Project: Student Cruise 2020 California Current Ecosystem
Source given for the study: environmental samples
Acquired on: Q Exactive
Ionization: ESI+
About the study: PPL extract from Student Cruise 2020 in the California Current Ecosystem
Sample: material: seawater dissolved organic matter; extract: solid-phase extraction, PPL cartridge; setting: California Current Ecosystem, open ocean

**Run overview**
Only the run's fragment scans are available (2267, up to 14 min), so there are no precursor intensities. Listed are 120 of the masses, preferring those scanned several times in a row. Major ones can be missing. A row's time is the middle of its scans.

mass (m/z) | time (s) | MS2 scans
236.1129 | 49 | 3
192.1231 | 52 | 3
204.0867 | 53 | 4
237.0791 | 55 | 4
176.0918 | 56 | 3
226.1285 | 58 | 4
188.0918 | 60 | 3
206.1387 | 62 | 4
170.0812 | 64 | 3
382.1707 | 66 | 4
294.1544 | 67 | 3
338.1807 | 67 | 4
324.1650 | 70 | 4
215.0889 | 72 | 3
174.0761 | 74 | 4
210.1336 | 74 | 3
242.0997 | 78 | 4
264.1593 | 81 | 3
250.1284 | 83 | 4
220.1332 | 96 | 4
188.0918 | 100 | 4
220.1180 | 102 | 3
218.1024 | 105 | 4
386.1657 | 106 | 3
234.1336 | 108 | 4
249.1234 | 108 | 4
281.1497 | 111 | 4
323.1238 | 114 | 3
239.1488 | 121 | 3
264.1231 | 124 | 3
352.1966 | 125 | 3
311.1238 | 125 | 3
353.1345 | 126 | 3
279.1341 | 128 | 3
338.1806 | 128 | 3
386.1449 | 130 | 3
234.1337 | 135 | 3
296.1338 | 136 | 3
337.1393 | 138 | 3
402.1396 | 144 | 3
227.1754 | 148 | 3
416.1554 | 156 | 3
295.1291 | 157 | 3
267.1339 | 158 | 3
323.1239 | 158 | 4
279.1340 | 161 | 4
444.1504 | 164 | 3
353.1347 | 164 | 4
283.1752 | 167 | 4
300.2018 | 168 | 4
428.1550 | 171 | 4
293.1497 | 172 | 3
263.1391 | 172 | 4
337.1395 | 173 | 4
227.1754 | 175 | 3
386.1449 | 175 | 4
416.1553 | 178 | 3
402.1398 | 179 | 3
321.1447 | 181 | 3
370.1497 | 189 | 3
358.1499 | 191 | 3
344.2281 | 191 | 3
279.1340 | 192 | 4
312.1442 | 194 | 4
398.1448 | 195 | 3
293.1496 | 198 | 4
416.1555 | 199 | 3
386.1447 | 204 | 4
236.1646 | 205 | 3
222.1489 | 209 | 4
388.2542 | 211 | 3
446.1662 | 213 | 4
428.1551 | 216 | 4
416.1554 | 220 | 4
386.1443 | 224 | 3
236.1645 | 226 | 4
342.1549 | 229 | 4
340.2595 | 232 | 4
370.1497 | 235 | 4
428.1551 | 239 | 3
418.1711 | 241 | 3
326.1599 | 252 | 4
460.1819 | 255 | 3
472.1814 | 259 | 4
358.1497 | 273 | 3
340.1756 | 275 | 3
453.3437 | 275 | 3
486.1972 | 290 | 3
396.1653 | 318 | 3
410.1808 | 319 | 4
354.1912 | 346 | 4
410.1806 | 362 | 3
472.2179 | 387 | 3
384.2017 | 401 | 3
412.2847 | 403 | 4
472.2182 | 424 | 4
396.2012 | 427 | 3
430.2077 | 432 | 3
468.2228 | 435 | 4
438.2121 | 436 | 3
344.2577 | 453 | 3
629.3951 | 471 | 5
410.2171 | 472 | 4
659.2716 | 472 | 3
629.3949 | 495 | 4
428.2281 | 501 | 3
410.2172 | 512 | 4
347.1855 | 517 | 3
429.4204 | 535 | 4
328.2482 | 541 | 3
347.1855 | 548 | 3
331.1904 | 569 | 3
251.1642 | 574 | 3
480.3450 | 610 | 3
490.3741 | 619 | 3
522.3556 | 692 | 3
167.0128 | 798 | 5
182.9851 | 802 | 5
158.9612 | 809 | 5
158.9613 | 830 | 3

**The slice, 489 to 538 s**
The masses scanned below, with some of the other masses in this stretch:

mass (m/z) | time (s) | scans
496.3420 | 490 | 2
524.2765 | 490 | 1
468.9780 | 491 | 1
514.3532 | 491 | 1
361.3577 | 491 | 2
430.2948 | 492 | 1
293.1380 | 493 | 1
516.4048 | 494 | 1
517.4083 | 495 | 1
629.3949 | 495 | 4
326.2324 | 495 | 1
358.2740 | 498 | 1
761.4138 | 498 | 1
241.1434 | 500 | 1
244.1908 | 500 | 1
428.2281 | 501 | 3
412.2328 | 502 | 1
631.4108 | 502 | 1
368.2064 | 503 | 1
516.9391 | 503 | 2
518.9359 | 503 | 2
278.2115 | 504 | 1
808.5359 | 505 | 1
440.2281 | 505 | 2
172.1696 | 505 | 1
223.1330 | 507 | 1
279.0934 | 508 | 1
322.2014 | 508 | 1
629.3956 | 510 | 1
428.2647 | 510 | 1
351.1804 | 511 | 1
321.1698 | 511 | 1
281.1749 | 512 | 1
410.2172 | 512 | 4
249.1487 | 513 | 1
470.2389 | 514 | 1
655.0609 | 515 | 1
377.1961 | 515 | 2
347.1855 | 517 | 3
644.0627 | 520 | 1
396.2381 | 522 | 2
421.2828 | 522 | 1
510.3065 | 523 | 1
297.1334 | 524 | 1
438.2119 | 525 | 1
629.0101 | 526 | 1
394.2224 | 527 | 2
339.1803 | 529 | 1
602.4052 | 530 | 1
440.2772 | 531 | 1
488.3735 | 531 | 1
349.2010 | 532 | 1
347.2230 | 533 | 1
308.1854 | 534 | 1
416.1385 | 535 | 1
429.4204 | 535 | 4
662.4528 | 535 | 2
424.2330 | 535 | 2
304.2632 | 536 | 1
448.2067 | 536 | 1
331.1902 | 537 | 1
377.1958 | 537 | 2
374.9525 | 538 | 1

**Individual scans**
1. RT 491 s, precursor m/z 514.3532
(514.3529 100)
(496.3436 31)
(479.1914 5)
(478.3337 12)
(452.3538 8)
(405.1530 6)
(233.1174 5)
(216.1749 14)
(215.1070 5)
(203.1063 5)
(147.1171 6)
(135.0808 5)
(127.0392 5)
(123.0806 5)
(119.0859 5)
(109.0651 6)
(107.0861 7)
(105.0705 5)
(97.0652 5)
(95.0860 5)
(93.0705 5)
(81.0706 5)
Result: Ion formula probably C31H48NO5+. Estimated probability 0.86.
Annotated peaks:
  81.0706 = C6H9+
  93.0705 = C7H9+
  95.0860 = C7H11+
  97.0652 = C6H9O+
  105.0705 = C8H9+
  107.0861 = C8H11+
  109.0651 = C7H9O+
  119.0859 = C9H11+
  123.0806 = C8H11O+
  127.0392 = C6H7O3+
  135.0808 = C9H11O+
  147.1171 = C11H15+
  215.1070 = C14H15O2+
  216.1749 = C15H22N+
  233.1174 = C14H17O3+
  452.3538 = C30H46NO2+ (CH2O3 lost)
  478.3337 = C31H44NO3+ (2 H2O lost)
  496.3436 = C31H46NO4+ (H2O lost)
  514.3529 = C31H48NO5+ (precursor)

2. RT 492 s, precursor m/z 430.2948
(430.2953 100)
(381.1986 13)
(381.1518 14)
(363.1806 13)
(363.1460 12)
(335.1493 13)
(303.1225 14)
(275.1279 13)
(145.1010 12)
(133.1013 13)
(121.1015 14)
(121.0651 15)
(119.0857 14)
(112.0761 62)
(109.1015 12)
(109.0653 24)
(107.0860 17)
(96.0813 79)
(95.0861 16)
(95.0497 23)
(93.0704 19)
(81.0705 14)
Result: The ion is C26H40NO4+. Estimated probability 1.00.
Annotated peaks:
  81.0705 = C6H9+
  93.0704 = C7H9+
  95.0497 = C6H7O+
  95.0861 = C7H11+
  96.0813 = C6H10N+
  107.0860 = C8H11+
  109.0653 = C7H9O+
  109.1015 = C8H13+
  112.0761 = C6H10NO+
  119.0857 = C9H11+
  121.0651 = C8H9O+
  121.1015 = C9H13+
  133.1013 = C10H13+
  145.1010 = C11H13+
  275.1279 = C16H19O4+ (C10H21N lost)
  430.2953 = C26H40NO4+ (precursor)

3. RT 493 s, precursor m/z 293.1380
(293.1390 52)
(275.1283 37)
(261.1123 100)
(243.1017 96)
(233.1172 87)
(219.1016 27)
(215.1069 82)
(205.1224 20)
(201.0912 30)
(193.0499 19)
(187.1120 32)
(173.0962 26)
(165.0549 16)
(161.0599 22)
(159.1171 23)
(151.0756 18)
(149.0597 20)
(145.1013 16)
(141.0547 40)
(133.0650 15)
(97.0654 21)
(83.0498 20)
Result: The ion is C16H21O5+. Estimated probability 1.00.
Annotated peaks:
  83.0498 = C5H7O+
  97.0654 = C6H9O+ (C10H12O4 lost)
  133.0650 = C9H9O+ (C7H12O4 lost)
  141.0547 = C7H9O3+ (C9H12O2 lost)
  145.1013 = C11H13+ (C5H8O5 lost)
  149.0597 = C9H9O2+ (C7H12O3 lost)
  151.0756 = C9H11O2+ (C7H10O3 lost)
  159.1171 = C12H15+ (C4H6O5 lost)
  161.0599 = C10H9O2+ (C6H12O3 lost)
  165.0549 = C9H9O3+ (C7H12O2 lost)
  173.0962 = C12H13O+ (C4H8O4 lost)
  187.1120 = C13H15O+ (C3H6O4 lost)
  193.0499 = C10H9O4+ (C6H12O lost)
  201.0912 = C13H13O2+ (C3H8O3 lost)
  205.1224 = C13H17O2+ (C3H4O3 lost)
  215.1069 = C14H15O2+ (C2H6O3 lost)
  219.1016 = C13H15O3+ (C3H6O2 lost)
  233.1172 = C14H17O3+ (C2H4O2 lost)
  243.1017 = C15H15O3+
  261.1123 = C15H17O4+ (CH4O lost)
  275.1283 = C16H19O4+ (H2O lost)
  293.1390 = C16H21O5+ (precursor)

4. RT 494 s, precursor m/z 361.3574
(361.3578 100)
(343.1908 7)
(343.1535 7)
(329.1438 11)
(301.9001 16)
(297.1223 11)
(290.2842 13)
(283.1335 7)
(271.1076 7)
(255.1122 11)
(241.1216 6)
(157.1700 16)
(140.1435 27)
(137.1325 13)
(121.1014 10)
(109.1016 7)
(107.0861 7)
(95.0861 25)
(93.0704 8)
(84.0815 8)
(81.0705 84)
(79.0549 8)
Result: C24H45N2+; most likely C24H44N2 as [M+H]+. No structure assigned. Estimated probability 0.91.
Annotated peaks:
  79.0549 = C6H7+
  81.0705 = C6H9+
  84.0815 = C5H10N+
  93.0704 = C7H9+
  95.0861 = C7H11+
  107.0861 = C8H11+
  109.1016 = C8H13+
  121.1014 = C9H13+
  137.1325 = C10H17+
  140.1435 = C9H18N+
  157.1700 = C9H21N2+
  361.3578 = C24H45N2+ (precursor)
Candidates for C24H44N2 [M+H]+, with the chance of each:
  CC(C)=CCCC(C)=CCCC(C)=CCN(CC=C(C)C)CCCCN (in silico), p=21%
  other, p=79%

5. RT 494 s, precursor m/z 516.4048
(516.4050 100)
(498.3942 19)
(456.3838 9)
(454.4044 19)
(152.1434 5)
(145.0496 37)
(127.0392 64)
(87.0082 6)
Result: By mass alone: 127.0392 C6H7O3+, 87.0082 C3H3O3+.

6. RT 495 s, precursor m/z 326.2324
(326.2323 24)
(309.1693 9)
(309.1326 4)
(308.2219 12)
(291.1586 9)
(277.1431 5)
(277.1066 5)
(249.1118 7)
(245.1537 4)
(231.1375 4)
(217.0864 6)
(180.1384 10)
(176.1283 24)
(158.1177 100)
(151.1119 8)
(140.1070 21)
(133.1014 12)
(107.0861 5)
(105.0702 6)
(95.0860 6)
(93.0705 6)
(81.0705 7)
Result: The ion is C18H32NO4+. Estimated probability 1.00.
Annotated peaks:
  81.0705 = C6H9+
  93.0705 = C7H9+
  95.0860 = C7H11+
  105.0702 = C8H9+
  107.0861 = C8H11+
  133.1014 = C10H13+ (C8H19NO4 lost)
  140.1070 = C8H14NO+ (C10H18O3 lost)
  151.1119 = C10H15O+ (C8H17NO3 lost)
  158.1177 = C8H16NO2+ (C10H16O2 lost)
  176.1283 = C8H18NO3+ (C10H14O lost)
  180.1384 = C11H18NO+ (C7H14O3 lost)
  245.1537 = C16H21O2+
  326.2323 = C18H32NO4+ (precursor)

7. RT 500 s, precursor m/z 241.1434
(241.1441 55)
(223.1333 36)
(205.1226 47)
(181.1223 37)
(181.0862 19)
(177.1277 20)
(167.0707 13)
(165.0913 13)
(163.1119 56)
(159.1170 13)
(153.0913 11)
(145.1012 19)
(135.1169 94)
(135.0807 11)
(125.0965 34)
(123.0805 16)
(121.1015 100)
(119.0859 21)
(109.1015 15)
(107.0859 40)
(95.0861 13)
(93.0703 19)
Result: C13H21O4+; most likely C13H20O4 as [M+H]+. No structure assigned. Estimated probability 0.96.
Annotated peaks:
  93.0703 = C7H9+ (C6H12O4 lost)
  95.0861 = C7H11+ (C6H10O4 lost)
  107.0859 = C8H11+ (C5H10O4 lost)
  109.1015 = C8H13+ (C5H8O4 lost)
  119.0859 = C9H11+ (C4H10O4 lost)
  121.1015 = C9H13+ (C4H8O4 lost)
  123.0805 = C8H11O+ (C5H10O3 lost)
  125.0965 = C8H13O+ (C5H8O3 lost)
  135.0807 = C9H11O+ (C4H10O3 lost)
  135.1169 = C10H15+ (C3H6O4 lost)
  145.1012 = C11H13+
  153.0913 = C9H13O2+ (C4H8O2 lost)
  159.1170 = C12H15+
  163.1119 = C11H15O+ (C2H6O3 lost)
  165.0913 = C10H13O2+ (C3H8O2 lost)
  167.0707 = C9H11O3+ (C4H10O lost)
  177.1277 = C12H17O+ (CH2O2 + H2O lost)
  181.0862 = C10H13O3+ (C3H8O lost)
  181.1223 = C11H17O2+ (C2H4O2 lost)
  205.1226 = C13H17O2+ (2 H2O lost)
  223.1333 = C13H19O3+ (H2O lost)
  241.1441 = C13H21O4+ (precursor)

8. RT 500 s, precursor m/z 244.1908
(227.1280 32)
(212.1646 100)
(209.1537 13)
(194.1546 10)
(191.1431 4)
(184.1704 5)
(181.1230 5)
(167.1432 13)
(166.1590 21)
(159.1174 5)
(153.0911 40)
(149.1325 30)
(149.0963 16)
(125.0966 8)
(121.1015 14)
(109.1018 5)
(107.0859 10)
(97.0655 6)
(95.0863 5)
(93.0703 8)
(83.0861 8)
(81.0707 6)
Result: The ion is C13H26NO3+. Estimated probability 0.99.
Annotated peaks:
  81.0707 = C6H9+ (C7H17NO3 lost)
  83.0861 = C6H11+ (C7H15NO3 lost)
  93.0703 = C7H9+
  95.0863 = C7H11+ (C6H15NO3 lost)
  97.0655 = C6H9O+ (C7H17NO2 lost)
  107.0859 = C8H11+
  109.1018 = C8H13+ (C5H13NO3 lost)
  121.1015 = C9H13+
  125.0966 = C8H13O+ (C5H13NO2 lost)
  149.0963 = C10H13O+
  149.1325 = C11H17+
  159.1174 = C12H15+
  166.1590 = C11H20N+ (C2H6O3 lost)
  167.1432 = C11H19O+ (C2H7NO2 lost)
  181.1230 = C11H17O2+
  184.1704 = C11H22NO+ (C2H4O2 lost)
  191.1431 = C13H19O+ (2 H2O + NH3 lost)
  194.1546 = C12H20NO+
  209.1537 = C13H21O2+ (H2O + NH3 lost)
  212.1646 = C12H22NO2+ (CH4O lost)

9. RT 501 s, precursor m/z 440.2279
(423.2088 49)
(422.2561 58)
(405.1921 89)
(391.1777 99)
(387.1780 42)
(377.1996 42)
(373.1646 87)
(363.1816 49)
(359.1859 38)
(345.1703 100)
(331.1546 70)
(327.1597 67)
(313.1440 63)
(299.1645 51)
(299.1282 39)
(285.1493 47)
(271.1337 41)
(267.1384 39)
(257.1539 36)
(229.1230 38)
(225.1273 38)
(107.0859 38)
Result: C22H34NO8+; most likely C22H30O8 as [M+NH4]+. No structure assigned. Estimated probability 0.95.
Annotated peaks:
  107.0859 = C8H11+
  225.1273 = C16H17O+
  229.1230 = C15H17O2+
  257.1539 = C17H21O2+ (C5H13NO6 lost)
  299.1645 = C19H23O3+
  313.1440 = C19H21O4+
  327.1597 = C20H23O4+
  331.1546 = C19H23O5+
  345.1703 = C20H25O5+
  359.1859 = C21H27O5+
  363.1816 = C20H27O6+ (C2H7NO2 lost)
  391.1777 = C21H27O7+
  405.1921 = C22H29O7+ (H2O + NH3 lost)

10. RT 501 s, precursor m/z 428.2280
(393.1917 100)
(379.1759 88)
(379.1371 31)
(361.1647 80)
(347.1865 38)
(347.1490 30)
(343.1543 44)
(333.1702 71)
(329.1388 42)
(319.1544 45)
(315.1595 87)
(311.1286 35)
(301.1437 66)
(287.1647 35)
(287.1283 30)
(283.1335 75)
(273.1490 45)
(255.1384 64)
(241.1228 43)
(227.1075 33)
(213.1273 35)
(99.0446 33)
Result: C21H34NO8+; most likely C21H30O8 as [M+NH4]+. No structure assigned. Estimated probability 0.97.
Annotated peaks:
  99.0446 = C5H7O2+
  213.1273 = C15H17O+
  227.1075 = C15H15O2+
  283.1335 = C18H19O3+
  287.1647 = C18H23O3+
  301.1437 = C18H21O4+
  311.1286 = C19H19O4+
  315.1595 = C19H23O4+
  319.1544 = C18H23O5+
  329.1388 = C19H21O5+
  333.1702 = C19H25O5+
  343.1543 = C20H23O5+
  347.1865 = C20H27O5+
  379.1759 = C20H27O7+
  393.1917 = C21H29O7+ (H2O + NH3 lost)

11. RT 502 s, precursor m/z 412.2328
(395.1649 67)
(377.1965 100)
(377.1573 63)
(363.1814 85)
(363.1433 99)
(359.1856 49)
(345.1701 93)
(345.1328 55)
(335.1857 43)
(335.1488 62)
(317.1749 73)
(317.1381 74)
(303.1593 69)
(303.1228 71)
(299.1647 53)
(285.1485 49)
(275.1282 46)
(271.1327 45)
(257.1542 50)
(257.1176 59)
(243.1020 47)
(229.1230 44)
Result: C21H34NO7+; most likely C21H30O7 as [M+NH4]+. No structure assigned. Estimated probability 0.97.
Annotated peaks:
  299.1647 = C19H23O3+
  303.1593 = C18H23O4+
  317.1749 = C19H25O4+
  335.1857 = C19H27O5+ (C2H7NO2 lost)
  345.1701 = C20H25O5+
  359.1856 = C21H27O5+ (2 H2O + NH3 lost)
  363.1814 = C20H27O6+
  377.1965 = C21H29O6+ (H2O + NH3 lost)

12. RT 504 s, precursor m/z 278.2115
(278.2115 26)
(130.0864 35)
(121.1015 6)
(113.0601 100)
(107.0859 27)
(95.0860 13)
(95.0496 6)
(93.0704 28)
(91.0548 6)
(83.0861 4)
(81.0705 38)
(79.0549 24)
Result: The ion is C17H28NO2+. Estimated probability 0.99.
Annotated peaks:
  79.0549 = C6H7+ (C11H21NO2 lost)
  81.0705 = C6H9+ (C11H19NO2 lost)
  83.0861 = C6H11+ (C11H17NO2 lost)
  91.0548 = C7H7+ (C10H21NO2 lost)
  93.0704 = C7H9+ (C10H19NO2 lost)
  95.0496 = C6H7O+ (C11H21NO lost)
  95.0860 = C7H11+ (C10H17NO2 lost)
  107.0859 = C8H11+ (C9H17NO2 lost)
  113.0601 = C6H9O2+ (C11H19N lost)
  121.1015 = C9H13+ (C8H15NO2 lost)
  130.0864 = C6H12NO2+ (C11H16 lost)
  278.2115 = C17H28NO2+ (precursor)

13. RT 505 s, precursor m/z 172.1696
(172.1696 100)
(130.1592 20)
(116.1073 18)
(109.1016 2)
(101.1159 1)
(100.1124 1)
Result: C10H22NO+; most likely C10H21NO as [M+H]+. No structure assigned. Estimated probability 0.98.
Annotated peaks:
  100.1124 = C6H14N+ (C4H8O lost)
  109.1016 = C8H13+
  116.1073 = C6H14NO+ (C4H8 lost)
  130.1592 = C8H20N+ (C2H2O lost)
  172.1696 = C10H22NO+ (precursor)
Candidates for C10H21NO [M+H]+, with the chance of each:
  N,N-Dibutylacetamide, CCCCN(CCCC)C(C)=O, p=17%
  other, p=83%

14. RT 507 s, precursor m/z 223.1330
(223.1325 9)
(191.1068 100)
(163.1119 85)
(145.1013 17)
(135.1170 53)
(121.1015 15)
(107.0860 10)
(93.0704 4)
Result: The ion is C13H19O3+. Estimated probability 1.00.
Annotated peaks:
  93.0704 = C7H9+ (C6H10O3 lost)
  107.0860 = C8H11+ (C5H8O3 lost)
  121.1015 = C9H13+ (C4H6O3 lost)
  135.1170 = C10H15+ (C3H4O3 lost)
  145.1013 = C11H13+ (C2H6O3 lost)
  163.1119 = C11H15O+ (C2H4O2 lost)
  191.1068 = C12H15O2+ (CH4O lost)
  223.1325 = C13H19O3+ (precursor)

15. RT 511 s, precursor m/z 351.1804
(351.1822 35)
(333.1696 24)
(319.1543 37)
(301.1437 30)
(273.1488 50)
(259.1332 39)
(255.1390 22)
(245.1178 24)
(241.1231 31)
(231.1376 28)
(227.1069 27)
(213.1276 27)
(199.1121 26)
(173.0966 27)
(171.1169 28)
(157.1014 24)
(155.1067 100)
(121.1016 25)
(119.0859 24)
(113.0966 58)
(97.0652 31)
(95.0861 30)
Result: The ion is C19H27O6+. Estimated probability 1.00.
Annotated peaks:
  95.0861 = C7H11+
  97.0652 = C6H9O+
  113.0966 = C7H13O+
  119.0859 = C9H11+
  121.1016 = C9H13+
  155.1067 = C9H15O2+ (C10H12O4 lost)
  157.1014 = C12H13+ (C7H14O6 lost)
  171.1169 = C13H15+ (C6H12O6 lost)
  173.0966 = C12H13O+ (C7H14O5 lost)
  199.1121 = C14H15O+ (C5H12O5 lost)
  213.1276 = C15H17O+ (C4H10O5 lost)
  241.1231 = C16H17O2+
  245.1178 = C15H17O3+ (C4H10O3 lost)
  255.1390 = C17H19O2+
  259.1332 = C16H19O3+ (C3H8O3 lost)
  273.1488 = C17H21O3+ (C2H6O3 lost)
  301.1437 = C18H21O4+
  319.1543 = C18H23O5+ (CH4O lost)
  351.1822 = C19H27O6+ (precursor)

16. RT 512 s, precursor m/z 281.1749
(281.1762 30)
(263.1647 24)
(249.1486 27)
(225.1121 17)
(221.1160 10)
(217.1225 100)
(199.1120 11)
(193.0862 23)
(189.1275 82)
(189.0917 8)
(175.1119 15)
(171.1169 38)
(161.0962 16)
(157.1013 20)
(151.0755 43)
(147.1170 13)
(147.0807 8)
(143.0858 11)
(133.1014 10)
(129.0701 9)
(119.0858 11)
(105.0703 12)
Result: C16H25O4+; most likely C16H24O4 as [M+H]+. No structure assigned. Estimated probability 0.97.
Annotated peaks:
  105.0703 = C8H9+ (C8H16O4 lost)
  119.0858 = C9H11+ (C7H14O4 lost)
  129.0701 = C10H9+
  133.1014 = C10H13+ (C6H12O4 lost)
  143.0858 = C11H11+
  147.0807 = C10H11O+ (C6H14O3 lost)
  147.1170 = C11H15+ (C5H10O4 lost)
  151.0755 = C9H11O2+ (C7H14O2 lost)
  161.0962 = C11H13O+ (C5H12O3 lost)
  171.1169 = C13H15+
  175.1119 = C12H15O+ (C4H10O3 lost)
  189.1275 = C13H17O+ (C3H8O3 lost)
  193.0862 = C11H13O3+ (C5H12O lost)
  199.1120 = C14H15O+
  217.1225 = C14H17O2+
  225.1121 = C12H17O4+ (C4H8 lost)
  249.1486 = C15H21O3+ (CH4O lost)
  263.1647 = C16H23O3+ (H2O lost)
  281.1762 = C16H25O4+ (precursor)

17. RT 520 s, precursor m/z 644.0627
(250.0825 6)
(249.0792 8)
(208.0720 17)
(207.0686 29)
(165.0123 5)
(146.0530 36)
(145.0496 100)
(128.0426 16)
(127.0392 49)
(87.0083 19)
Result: By mass alone: 127.0392 C6H7O3+, 87.0083 C3H3O3+.

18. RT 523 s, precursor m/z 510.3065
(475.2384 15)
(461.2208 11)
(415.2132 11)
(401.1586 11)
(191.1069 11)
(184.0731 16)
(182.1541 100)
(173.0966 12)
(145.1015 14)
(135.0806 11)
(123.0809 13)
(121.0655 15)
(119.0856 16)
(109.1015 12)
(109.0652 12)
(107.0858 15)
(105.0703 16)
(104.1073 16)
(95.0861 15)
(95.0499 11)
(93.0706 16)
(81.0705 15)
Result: Level 4: C27H44NO8+.
Annotated peaks:
  81.0705 = C6H9+
  93.0706 = C7H9+
  95.0499 = C6H7O+
  95.0861 = C7H11+
  104.1073 = C5H14NO+
  105.0703 = C8H9+
  107.0858 = C8H11+
  109.0652 = C7H9O+
  109.1015 = C8H13+
  119.0856 = C9H11+
  121.0655 = C8H9O+
  123.0809 = C8H11O+
  135.0806 = C9H11O+
  145.1015 = C11H13+
  173.0966 = C12H13O+
  182.1541 = C11H20NO+
  191.1069 = C12H15O2+
  415.2132 = C24H31O6+

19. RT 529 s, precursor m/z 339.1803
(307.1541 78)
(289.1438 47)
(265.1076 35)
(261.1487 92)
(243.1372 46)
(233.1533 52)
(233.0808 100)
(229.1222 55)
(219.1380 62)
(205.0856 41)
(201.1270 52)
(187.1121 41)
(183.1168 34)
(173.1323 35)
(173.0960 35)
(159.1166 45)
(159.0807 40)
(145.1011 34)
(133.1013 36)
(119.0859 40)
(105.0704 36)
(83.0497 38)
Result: C18H27O6+; most likely C18H26O6 as [M+H]+. No structure assigned. Estimated probability 0.94.
Annotated peaks:
  83.0497 = C5H7O+
  105.0704 = C8H9+
  119.0859 = C9H11+
  133.1013 = C10H13+
  145.1011 = C11H13+ (C7H14O6 lost)
  159.0807 = C11H11O+ (C7H16O5 lost)
  159.1166 = C12H15+ (C6H12O6 lost)
  173.0960 = C12H13O+ (C6H14O5 lost)
  173.1323 = C13H17+ (C5H10O6 lost)
  183.1168 = C14H15+
  187.1121 = C13H15O+ (C5H12O5 lost)
  219.1380 = C14H19O2+ (C4H8O4 lost)
  229.1222 = C15H17O2+
  261.1487 = C16H21O3+ (C2H6O3 lost)
  265.1076 = C14H17O5+ (C4H10O lost)
  289.1438 = C17H21O4+

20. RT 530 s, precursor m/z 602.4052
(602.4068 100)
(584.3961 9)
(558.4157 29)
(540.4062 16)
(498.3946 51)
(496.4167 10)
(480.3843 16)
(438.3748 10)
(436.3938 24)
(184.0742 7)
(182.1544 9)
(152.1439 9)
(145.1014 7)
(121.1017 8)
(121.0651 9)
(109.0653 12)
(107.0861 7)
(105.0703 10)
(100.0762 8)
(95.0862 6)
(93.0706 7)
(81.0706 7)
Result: Ion formula probably C35H56NO7+. Estimated probability 0.84.
Annotated peaks:
  81.0706 = C6H9+
  93.0706 = C7H9+
  95.0862 = C7H11+
  100.0762 = C5H10NO+
  105.0703 = C8H9+
  107.0861 = C8H11+
  109.0653 = C7H9O+
  121.0651 = C8H9O+
  121.1017 = C9H13+
  145.1014 = C11H13+
  152.1439 = C10H18N+
  182.1544 = C11H20NO+
  438.3748 = C30H48NO+ (C5H8O6 lost)
  480.3843 = C32H50NO2+ (C3H6O5 lost)
  496.4167 = C33H54NO2+ (C2H2O5 lost)
  498.3946 = C32H52NO3+ (C3H4O4 lost)
  540.4062 = C34H54NO4+ (CH2O3 lost)
  558.4157 = C34H56NO5+ (CO2 lost)
  584.3961 = C35H54NO6+ (H2O lost)
  602.4068 = C35H56NO7+ (precursor)

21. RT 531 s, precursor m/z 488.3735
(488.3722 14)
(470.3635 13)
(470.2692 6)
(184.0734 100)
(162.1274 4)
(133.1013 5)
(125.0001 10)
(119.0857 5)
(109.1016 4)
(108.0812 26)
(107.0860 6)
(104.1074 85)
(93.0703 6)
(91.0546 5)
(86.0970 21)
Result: Level 4: C30H50NO4+.
Annotated peaks:
  86.0970 = C5H12N+
  91.0546 = C7H7+
  93.0703 = C7H9+
  104.1074 = C5H14NO+
  107.0860 = C8H11+
  108.0812 = C7H10N+
  109.1016 = C8H13+
  119.0857 = C9H11+
  133.1013 = C10H13+
  162.1274 = C11H16N+
  470.3635 = C30H48NO3+ (H2O lost)
  488.3722 = C30H50NO4+ (precursor)

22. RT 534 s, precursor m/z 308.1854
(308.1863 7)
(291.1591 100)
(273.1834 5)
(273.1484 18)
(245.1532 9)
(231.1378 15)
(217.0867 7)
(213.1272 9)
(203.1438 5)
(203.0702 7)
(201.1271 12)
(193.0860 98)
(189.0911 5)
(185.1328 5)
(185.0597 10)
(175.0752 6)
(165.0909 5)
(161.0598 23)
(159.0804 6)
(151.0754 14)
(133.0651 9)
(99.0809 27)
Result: C17H26NO4+; most likely C17H22O4 as [M+NH4]+. No structure assigned. Estimated probability 0.99.
Annotated peaks:
  99.0809 = C6H11O+
  133.0651 = C9H9O+ (C8H17NO3 lost)
  151.0754 = C9H11O2+ (C8H15NO2 lost)
  159.0804 = C11H11O+ (C6H15NO3 lost)
  161.0598 = C10H9O2+ (C7H17NO2 lost)
  165.0909 = C10H13O2+ (C7H13NO2 lost)
  175.0752 = C11H11O2+ (C6H15NO2 lost)
  185.1328 = C14H17+ (C3H9NO4 lost)
  189.0911 = C12H13O2+ (C5H13NO2 lost)
  193.0860 = C11H13O3+ (C6H13NO lost)
  203.1438 = C14H19O+ (C3H7NO3 lost)
  213.1272 = C15H17O+
  308.1863 = C17H26NO4+ (precursor)

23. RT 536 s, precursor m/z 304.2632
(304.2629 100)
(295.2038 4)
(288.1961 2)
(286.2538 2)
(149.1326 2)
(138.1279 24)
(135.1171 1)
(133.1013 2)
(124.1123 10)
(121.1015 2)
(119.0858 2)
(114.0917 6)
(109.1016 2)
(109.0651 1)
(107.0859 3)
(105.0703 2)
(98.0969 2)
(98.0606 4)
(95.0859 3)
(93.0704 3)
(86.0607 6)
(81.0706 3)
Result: C20H34NO+; most likely C20H33NO as [M+H]+. No structure assigned. Estimated probability 0.80.
Annotated peaks:
  81.0706 = C6H9+
  86.0607 = C4H8NO+
  93.0704 = C7H9+
  95.0859 = C7H11+
  98.0606 = C5H8NO+
  98.0969 = C6H12N+
  105.0703 = C8H9+ (C12H25NO lost)
  107.0859 = C8H11+ (C12H23NO lost)
  109.0651 = C7H9O+ (C13H25N lost)
  109.1016 = C8H13+ (C12H21NO lost)
  114.0917 = C6H12NO+ (C14H22 lost)
  119.0858 = C9H11+ (C11H23NO lost)
  121.1015 = C9H13+ (C11H21NO lost)
  124.1123 = C8H14N+ (C12H20O lost)
  133.1013 = C10H13+ (C10H21NO lost)
  135.1171 = C10H15+ (C10H19NO lost)
  138.1279 = C9H16N+ (C11H18O lost)
  149.1326 = C11H17+ (C9H17NO lost)
  286.2538 = C20H32N+ (H2O lost)
  304.2629 = C20H34NO+ (precursor)

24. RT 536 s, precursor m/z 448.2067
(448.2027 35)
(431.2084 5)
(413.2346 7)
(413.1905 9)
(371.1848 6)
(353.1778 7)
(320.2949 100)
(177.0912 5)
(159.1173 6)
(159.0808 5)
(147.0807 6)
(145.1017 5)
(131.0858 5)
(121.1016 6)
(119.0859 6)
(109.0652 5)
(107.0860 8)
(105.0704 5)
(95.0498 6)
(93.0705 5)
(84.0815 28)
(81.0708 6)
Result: By mass alone: 159.1173 C12H15+, 147.0807 C10H11O+, 145.1017 C11H13+, 121.1016 C9H13+, 119.0859 C9H11+, 109.0652 C7H9O+, 107.0860 C8H11+, 105.0704 C8H9+, 95.0498 C6H7O+, 93.0705 C7H9+, 84.0815 C5H10N+. Possible markers: 84.0815 (lysine or pipecolate immonium).

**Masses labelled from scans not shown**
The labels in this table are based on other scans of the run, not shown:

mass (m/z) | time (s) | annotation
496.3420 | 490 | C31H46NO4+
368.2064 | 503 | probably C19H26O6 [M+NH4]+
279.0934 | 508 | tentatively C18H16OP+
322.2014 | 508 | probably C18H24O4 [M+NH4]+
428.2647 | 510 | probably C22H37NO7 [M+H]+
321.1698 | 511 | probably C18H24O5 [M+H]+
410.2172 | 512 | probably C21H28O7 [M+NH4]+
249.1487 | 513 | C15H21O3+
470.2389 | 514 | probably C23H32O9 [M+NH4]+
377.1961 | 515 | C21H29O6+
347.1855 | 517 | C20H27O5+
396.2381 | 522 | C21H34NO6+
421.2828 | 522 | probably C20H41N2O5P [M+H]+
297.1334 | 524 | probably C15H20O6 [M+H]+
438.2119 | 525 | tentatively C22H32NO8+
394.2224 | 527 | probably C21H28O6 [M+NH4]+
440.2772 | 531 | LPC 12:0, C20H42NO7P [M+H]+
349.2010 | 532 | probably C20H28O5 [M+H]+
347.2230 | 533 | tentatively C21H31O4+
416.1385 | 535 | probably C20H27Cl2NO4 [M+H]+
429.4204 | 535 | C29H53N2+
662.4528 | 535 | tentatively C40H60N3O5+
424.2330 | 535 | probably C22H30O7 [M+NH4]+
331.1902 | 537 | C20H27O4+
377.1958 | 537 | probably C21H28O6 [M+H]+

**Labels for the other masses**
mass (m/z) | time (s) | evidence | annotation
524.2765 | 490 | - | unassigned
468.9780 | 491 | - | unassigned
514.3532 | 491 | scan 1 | tentatively C31H48NO5+
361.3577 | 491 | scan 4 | probably C24H44N2 [M+H]+
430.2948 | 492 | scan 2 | C26H40NO4+
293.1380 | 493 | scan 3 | C16H21O5+
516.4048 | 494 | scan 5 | unassigned
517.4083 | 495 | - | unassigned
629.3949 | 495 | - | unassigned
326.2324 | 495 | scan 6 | C18H32NO4+
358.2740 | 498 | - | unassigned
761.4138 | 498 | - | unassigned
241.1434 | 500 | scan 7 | probably C13H20O4 [M+H]+
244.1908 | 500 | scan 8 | C13H26NO3+
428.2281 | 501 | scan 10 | probably C21H30O8 [M+NH4]+
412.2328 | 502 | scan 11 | probably C21H30O7 [M+NH4]+
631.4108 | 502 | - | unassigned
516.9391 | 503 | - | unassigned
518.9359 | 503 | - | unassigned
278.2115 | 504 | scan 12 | C17H28NO2+
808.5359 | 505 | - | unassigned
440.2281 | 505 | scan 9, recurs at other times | probably C22H30O8 [M+NH4]+ (perhaps background, or a peak's tail)
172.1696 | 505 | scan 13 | probably C10H21NO [M+H]+
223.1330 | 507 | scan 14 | C13H19O3+
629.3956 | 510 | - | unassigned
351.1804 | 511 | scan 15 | C19H27O6+
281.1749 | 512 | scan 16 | probably C16H24O4 [M+H]+
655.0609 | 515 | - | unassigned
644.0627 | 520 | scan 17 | unassigned
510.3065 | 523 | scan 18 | C27H44NO8+
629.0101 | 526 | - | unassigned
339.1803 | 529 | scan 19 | probably C18H26O6 [M+H]+
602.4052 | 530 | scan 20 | tentatively C35H56NO7+
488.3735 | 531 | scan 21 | C30H50NO4+
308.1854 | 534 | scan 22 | probably C17H22O4 [M+NH4]+
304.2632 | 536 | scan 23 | probably C20H33NO [M+H]+
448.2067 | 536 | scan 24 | unassigned
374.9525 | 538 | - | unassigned